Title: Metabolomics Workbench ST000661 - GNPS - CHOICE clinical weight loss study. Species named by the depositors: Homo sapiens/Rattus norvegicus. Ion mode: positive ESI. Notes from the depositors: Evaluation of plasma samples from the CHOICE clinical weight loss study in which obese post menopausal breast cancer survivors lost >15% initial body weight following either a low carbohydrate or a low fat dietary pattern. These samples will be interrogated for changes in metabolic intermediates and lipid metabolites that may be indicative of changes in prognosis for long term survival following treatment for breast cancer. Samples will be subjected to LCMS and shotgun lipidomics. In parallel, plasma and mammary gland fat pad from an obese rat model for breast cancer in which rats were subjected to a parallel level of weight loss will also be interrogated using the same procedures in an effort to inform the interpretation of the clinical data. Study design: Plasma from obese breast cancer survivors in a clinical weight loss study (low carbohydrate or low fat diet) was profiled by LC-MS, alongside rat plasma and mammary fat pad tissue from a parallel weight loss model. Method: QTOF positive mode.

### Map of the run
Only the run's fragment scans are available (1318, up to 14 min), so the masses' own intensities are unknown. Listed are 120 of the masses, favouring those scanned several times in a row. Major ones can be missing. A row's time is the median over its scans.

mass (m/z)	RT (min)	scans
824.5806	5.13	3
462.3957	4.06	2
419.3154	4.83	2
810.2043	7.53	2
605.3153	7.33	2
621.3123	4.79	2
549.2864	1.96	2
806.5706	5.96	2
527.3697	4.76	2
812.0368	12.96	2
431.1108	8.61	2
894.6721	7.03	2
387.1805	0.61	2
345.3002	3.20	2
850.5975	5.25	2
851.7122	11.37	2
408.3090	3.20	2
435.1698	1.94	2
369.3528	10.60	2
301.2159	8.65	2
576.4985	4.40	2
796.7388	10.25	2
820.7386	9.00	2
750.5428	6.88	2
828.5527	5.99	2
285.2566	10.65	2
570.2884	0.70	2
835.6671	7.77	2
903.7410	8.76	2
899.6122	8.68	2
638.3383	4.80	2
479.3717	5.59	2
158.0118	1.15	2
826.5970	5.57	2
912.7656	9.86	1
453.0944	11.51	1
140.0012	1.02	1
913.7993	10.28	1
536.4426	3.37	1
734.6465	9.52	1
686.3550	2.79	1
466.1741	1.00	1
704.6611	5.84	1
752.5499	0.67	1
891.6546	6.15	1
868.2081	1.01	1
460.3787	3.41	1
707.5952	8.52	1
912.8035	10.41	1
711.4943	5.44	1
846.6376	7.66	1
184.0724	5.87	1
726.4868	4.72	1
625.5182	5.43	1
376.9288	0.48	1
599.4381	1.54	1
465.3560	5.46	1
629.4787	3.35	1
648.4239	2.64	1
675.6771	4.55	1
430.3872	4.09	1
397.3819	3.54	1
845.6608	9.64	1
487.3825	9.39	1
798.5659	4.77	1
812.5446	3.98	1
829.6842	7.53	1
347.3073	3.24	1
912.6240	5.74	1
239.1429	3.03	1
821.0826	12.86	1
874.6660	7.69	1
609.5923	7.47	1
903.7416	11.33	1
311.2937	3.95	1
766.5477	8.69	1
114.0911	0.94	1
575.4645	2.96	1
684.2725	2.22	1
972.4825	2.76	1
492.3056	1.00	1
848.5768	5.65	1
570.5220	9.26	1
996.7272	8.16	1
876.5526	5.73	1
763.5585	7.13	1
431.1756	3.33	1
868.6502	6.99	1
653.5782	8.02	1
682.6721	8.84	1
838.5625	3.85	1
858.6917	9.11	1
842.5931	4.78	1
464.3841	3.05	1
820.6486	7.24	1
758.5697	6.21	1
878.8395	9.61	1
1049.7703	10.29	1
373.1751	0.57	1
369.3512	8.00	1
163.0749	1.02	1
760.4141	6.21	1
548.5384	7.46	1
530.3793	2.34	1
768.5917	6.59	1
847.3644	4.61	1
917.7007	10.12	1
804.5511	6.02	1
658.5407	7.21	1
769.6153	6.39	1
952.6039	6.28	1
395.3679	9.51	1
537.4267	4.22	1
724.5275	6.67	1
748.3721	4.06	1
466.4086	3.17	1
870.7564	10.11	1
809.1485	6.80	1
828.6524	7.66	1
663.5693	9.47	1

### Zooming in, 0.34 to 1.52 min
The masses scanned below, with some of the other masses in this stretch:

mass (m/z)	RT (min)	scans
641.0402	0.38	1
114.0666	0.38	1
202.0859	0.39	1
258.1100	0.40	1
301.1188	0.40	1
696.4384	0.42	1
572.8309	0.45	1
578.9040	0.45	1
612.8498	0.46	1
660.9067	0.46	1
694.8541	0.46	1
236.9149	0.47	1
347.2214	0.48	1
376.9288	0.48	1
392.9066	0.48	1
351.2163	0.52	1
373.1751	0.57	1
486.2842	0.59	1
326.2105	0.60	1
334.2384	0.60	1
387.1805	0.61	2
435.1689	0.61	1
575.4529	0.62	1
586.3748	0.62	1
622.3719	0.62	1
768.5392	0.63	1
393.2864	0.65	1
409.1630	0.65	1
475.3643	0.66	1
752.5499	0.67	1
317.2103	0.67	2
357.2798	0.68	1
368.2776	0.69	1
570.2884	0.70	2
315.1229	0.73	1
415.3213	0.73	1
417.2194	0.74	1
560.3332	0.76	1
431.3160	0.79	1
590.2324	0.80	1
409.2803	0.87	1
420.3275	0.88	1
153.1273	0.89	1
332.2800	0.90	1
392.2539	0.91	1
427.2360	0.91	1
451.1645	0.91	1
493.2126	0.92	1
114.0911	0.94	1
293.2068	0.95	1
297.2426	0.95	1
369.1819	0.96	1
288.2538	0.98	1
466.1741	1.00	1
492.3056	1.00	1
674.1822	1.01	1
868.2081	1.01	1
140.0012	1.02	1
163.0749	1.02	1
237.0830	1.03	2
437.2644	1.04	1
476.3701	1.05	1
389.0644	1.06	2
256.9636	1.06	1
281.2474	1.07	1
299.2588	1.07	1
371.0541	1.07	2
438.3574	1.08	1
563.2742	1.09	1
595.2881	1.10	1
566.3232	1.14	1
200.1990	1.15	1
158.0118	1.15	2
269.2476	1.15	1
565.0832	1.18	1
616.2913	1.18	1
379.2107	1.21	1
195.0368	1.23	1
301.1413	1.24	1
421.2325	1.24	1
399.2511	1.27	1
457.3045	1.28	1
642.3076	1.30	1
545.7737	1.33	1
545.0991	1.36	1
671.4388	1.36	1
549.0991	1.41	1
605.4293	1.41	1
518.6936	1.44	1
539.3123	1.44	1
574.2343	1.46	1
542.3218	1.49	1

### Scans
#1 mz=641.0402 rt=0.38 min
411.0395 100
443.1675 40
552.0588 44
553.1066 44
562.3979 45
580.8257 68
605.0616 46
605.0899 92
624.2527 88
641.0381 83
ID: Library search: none. No formula scored well. Precursor loses HCl to 605.0616.

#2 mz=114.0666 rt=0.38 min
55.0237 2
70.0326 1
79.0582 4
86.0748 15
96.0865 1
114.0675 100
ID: Tentative composition C4H8N3O+.

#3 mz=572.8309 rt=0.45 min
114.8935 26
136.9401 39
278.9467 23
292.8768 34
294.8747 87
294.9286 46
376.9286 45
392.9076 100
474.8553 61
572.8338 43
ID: Likely inorganic or metal-containing ion. (p = 0.80)

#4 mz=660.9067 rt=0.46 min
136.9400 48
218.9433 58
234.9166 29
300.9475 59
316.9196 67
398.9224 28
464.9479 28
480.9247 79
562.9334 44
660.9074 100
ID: Likely inorganic or metal-containing ion. (p = 0.80)

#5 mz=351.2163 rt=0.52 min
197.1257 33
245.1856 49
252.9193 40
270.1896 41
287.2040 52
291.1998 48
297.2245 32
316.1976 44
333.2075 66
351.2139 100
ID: Composition C20H31O5+; not identified further.

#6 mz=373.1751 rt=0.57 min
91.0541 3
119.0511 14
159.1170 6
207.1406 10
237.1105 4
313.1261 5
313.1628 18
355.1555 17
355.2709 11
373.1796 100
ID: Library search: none. No formula scored well. Fragments with one fitting formula: 159.1170 C12H15+, 91.0541 C7H7+. Possible markers: 91.0541 (benzyl or tropylium).

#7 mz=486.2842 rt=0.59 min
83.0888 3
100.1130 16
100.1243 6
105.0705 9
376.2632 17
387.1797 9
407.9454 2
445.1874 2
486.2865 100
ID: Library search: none. Formula candidates: C28H40NO6+, score 0.33; C21H45NO9P+, score 0.10. Fragments with one fitting formula: 105.0705 C8H9+, 100.1130 C6H14N+.

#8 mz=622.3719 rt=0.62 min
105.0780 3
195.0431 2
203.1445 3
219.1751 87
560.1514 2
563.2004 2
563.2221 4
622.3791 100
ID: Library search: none. Formula candidates: C30H57NO10P+, score 0.16.

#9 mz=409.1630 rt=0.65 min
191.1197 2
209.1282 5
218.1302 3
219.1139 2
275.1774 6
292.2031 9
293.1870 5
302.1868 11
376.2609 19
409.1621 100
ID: Tentative composition C22H26NaO6+. This ion alone may not settle the call.

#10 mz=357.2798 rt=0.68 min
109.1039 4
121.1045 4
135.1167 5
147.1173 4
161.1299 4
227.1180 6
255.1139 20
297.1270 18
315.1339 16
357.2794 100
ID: Tentative composition C24H37O2+.

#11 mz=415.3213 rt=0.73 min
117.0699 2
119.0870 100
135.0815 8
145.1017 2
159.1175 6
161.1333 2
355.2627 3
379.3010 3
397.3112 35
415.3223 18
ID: Composition C27H43O3+; not identified further.

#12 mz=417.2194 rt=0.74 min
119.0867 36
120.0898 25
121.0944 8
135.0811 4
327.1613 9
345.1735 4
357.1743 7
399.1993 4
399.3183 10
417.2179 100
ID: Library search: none. No formula scored well. Fragments with one fitting formula: 135.0811 C9H11O+, 119.0867 C9H11+.

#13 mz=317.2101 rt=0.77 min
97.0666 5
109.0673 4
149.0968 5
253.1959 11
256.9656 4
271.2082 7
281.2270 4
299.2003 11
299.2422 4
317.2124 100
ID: Composition C20H29O3+; not identified further.

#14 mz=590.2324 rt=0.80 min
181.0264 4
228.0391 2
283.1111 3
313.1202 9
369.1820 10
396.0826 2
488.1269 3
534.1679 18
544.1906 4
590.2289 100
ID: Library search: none. No formula scored well. Precursor loses C2H6O to 544.1906.

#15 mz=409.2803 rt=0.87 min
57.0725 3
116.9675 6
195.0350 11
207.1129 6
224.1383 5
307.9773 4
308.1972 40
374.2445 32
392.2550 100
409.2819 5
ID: Tentative composition C21H37N4O4+. (p = 0.89).
Peak formulas, by exact mass:
409.2819 precursor
392.2550 C21H34N3O4+
374.2445 C21H32N3O3+
308.1972 C16H26N3O3+
207.1129 C11H15N2O2+
Candidates for C21H33N3O4 [M+NH4]+, with the chance of each:
CC(C)(C)C(=O)Nc1cc(NC(=O)C(C)(C)C)c(O)c(NC(=O)C(C)(C)C)c1 (in silico), p=0.17
not listed, p=0.83

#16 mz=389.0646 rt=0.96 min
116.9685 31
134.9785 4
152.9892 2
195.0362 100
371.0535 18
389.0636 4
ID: The ion at 195.0362 would be the monomer if this is a proton-bound dimer. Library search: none. No formula scored well. Precursor loses H2O to 371.0535.

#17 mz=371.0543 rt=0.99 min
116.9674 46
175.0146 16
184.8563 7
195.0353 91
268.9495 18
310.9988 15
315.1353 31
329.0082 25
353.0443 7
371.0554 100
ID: Likely metal adduct ion. (p = 0.78)

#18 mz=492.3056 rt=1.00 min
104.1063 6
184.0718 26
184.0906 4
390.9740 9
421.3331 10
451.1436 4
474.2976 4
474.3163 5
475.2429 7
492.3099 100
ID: Tentative composition C24H47NO7P+. A better scan would help confirm this.

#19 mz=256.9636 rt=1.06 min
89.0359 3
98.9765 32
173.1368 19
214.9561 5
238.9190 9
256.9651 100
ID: Likely inorganic or metal-containing ion. (p = 0.65)

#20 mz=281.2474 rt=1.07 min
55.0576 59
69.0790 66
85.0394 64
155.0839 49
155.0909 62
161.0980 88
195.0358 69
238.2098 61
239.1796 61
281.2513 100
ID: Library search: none. No formula scored well.

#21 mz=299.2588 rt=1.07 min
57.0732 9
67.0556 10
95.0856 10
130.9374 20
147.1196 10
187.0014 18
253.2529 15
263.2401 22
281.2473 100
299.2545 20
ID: Composition C18H35O3+; not identified further. A better scan would help confirm this. (p = 0.97).
Peak formulas, by exact mass:
281.2473 C18H33O2+
253.2529 C17H33O+
95.0856 C7H11+
Candidates for C18H34O3 [M+H]+, with the chance of each:
10-Oxooctadecanoic acid, CCCCCCCCC(=O)CCCCCCCCC(=O)O, p=0.17
12-Oxooctadecanoic acid, CCCCCCC(=O)CCCCCCCCCCC(=O)O, p=0.09
9-Oxooctadecanoic acid, CCCCCCCCCC(=O)CCCCCCCC(=O)O, p=0.04
11-Oxooctadecanoic acid, CCCCCCCC(=O)CCCCCCCCCC(=O)O, p=0.03
not listed, p=0.67

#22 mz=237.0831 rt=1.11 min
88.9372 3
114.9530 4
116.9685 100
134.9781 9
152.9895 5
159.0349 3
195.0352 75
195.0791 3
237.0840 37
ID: Likely inorganic or metal-containing ion. (p = 0.93)

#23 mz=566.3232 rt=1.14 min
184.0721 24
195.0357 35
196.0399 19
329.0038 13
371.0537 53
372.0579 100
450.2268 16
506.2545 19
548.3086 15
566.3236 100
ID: Tentative composition C28H50NNaO7P+. A better scan would help confirm this.

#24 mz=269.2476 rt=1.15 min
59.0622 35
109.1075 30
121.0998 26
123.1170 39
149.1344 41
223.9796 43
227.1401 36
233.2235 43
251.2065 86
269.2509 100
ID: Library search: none. No formula scored well. Fragments with one fitting formula: 123.1170 C9H15+.

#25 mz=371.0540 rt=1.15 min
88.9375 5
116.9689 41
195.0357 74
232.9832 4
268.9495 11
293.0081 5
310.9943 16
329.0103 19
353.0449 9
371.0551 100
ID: Likely metal adduct ion. (p = 0.78)

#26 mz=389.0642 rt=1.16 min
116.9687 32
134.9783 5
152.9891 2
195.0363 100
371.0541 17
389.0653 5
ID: The ion at 195.0363 would be the monomer if this is a proton-bound dimer. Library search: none. No formula scored well. Precursor loses H2O to 371.0541.

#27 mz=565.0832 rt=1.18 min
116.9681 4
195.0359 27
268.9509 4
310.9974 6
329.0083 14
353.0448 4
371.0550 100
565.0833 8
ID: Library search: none. Formula candidates: C27H22N2O8PS+, score 0.11.

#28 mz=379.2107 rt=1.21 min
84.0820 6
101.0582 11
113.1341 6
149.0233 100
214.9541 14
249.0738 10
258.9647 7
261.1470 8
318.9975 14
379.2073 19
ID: Tentative composition C21H31O6+. (p = 0.59).
Peak formulas, by exact mass:
149.0233 C8H5O3+

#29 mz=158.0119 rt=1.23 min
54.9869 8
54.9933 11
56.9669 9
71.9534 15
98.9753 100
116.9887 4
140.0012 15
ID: Likely inorganic or metal-containing ion. (p = 0.80)

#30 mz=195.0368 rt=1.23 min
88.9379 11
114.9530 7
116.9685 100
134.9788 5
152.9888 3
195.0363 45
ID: Likely inorganic or metal-containing ion. (p = 0.80)

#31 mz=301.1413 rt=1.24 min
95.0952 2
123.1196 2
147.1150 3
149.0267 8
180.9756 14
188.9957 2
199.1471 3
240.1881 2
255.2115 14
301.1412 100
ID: Tentative composition C16H22NaO4+. A better scan would help confirm this.

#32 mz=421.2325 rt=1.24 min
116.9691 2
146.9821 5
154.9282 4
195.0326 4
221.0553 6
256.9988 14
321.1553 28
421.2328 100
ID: Tentative composition C18H39NaO7P+.

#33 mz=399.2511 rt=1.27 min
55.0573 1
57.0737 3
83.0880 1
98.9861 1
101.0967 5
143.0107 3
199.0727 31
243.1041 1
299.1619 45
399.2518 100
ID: Tri(butoxyethyl)phosphate, C18H39O7P, [M+H]+, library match (level 2). SMILES O(CCOCCCC)P(=O)(OCCOCCCC)OCCOCCCC.
Peak formulas, by exact mass:
399.2518 precursor
299.1619 C12H28O6P+
199.0727 C6H16O5P+
143.0107 C2H8O5P+
101.0967 C6H13O+

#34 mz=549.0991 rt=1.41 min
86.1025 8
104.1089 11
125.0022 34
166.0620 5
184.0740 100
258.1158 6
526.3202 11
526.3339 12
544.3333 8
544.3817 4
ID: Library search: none. Formula candidates: C15H27N4O14P2+, score 0.14.

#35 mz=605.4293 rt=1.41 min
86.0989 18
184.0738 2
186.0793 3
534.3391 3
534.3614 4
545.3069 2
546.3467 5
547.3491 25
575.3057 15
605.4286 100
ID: Tentative composition C31H62N2O7P+. This ion alone may not settle the call.

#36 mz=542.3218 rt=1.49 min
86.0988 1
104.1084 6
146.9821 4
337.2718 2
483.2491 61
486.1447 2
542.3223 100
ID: Likely formula C26H50NO7P ([M+Na]+, ion C26H50NNaO7P+). (p = 0.96).
Peak formulas, by exact mass:
542.3223 precursor
483.2491 C23H41NaO7P+
146.9821 C2H5NaO4P+

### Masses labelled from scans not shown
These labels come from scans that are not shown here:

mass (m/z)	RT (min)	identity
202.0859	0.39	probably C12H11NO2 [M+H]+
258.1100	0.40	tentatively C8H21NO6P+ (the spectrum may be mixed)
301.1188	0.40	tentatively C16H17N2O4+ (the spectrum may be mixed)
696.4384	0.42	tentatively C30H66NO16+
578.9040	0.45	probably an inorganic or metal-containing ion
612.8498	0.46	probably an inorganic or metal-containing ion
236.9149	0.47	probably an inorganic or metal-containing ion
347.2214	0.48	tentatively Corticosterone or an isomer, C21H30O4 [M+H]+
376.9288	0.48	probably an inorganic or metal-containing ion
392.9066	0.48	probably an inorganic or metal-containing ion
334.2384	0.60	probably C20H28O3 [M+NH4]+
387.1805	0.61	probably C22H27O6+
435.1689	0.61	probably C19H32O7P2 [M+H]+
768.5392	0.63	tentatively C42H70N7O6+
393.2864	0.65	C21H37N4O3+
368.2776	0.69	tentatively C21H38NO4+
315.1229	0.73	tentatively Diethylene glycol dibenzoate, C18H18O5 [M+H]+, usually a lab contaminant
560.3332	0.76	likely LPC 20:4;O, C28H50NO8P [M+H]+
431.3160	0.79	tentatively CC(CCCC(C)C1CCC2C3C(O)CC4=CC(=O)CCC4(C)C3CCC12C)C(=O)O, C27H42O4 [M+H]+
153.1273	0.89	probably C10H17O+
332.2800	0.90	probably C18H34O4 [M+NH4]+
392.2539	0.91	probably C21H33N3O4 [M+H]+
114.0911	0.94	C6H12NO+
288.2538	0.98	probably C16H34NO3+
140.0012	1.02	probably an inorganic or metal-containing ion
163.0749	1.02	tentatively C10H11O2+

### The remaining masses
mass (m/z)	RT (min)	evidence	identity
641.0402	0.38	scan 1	unknown
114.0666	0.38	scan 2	tentatively C4H8N3O+
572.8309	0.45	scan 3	probably an inorganic or metal-containing ion
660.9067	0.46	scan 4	probably an inorganic or metal-containing ion
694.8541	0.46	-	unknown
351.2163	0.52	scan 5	probably C20H31O5+
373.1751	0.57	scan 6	unknown
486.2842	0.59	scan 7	unknown
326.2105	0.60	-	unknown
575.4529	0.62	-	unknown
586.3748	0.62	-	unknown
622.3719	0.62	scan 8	unknown
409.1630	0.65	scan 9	tentatively C22H26NaO6+
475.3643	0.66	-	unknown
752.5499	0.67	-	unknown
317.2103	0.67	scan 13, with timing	probably [M+H]+ of the molecule that gives 334.2384 (C20H28O3)
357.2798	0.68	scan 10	tentatively C24H37O2+
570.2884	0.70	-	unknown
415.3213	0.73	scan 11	probably C27H43O3+
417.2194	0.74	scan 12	unknown
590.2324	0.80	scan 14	unknown
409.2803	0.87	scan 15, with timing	probably [M+NH4]+ of the molecule that gives 392.2539 (C21H33N3O4)
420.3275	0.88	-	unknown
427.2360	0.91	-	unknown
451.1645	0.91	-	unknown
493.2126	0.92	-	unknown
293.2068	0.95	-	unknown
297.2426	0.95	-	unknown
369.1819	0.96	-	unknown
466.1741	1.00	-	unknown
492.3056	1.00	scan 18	tentatively C24H47NO7P+
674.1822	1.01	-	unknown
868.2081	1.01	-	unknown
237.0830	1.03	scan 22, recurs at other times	probably an inorganic or metal-containing ion (perhaps background, or a peak's tail)
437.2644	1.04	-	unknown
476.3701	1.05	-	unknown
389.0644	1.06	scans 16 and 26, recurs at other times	unknown (perhaps background, or a peak's tail)
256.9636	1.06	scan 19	probably an inorganic or metal-containing ion
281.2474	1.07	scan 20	unknown
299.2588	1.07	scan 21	probably C18H35O3+
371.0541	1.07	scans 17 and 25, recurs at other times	probably a metal adduct ion (perhaps background, or a peak's tail)
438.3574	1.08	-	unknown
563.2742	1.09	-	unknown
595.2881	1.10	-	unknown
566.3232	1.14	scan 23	tentatively C28H50NNaO7P+
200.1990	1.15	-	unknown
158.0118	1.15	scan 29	probably an inorganic or metal-containing ion
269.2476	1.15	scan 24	unknown
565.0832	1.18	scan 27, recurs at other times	unknown (perhaps background, or a peak's tail)
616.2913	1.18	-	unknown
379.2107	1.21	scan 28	tentatively C21H31O6+
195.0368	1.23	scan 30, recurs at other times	probably an inorganic or metal-containing ion (perhaps background, or a peak's tail)
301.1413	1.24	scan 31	tentatively C16H22NaO4+
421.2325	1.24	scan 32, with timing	probably [M+Na]+ of the molecule that gives 399.2511 (putatively Tri(butoxyethyl)phosphate), usually a lab contaminant
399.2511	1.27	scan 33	putatively Tri(butoxyethyl)phosphate, C18H39O7P [M+H]+, usually a lab contaminant
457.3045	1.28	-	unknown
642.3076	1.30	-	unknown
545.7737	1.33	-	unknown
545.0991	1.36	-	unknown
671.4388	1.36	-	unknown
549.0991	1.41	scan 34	unknown
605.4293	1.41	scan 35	tentatively C31H62N2O7P+
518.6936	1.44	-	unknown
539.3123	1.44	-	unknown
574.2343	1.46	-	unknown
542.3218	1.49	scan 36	probably C26H50NO7P [M+Na]+

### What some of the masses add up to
- At 0.60 min, 2 masses probably come from one molecule, C20H28O3: 334.2384 [M+NH4]+ and 317.2103 [M+H]+.
- At 0.91 min, 2 masses probably come from one molecule, C21H33N3O4: 392.2539 [M+H]+ and 409.2803 [M+NH4]+.
- At 1.27 min, 2 masses probably come from one molecule, putatively Tri(butoxyethyl)phosphate (C18H39O7P), usually a lab contaminant: 399.2511 [M+H]+ and 421.2325 [M+Na]+.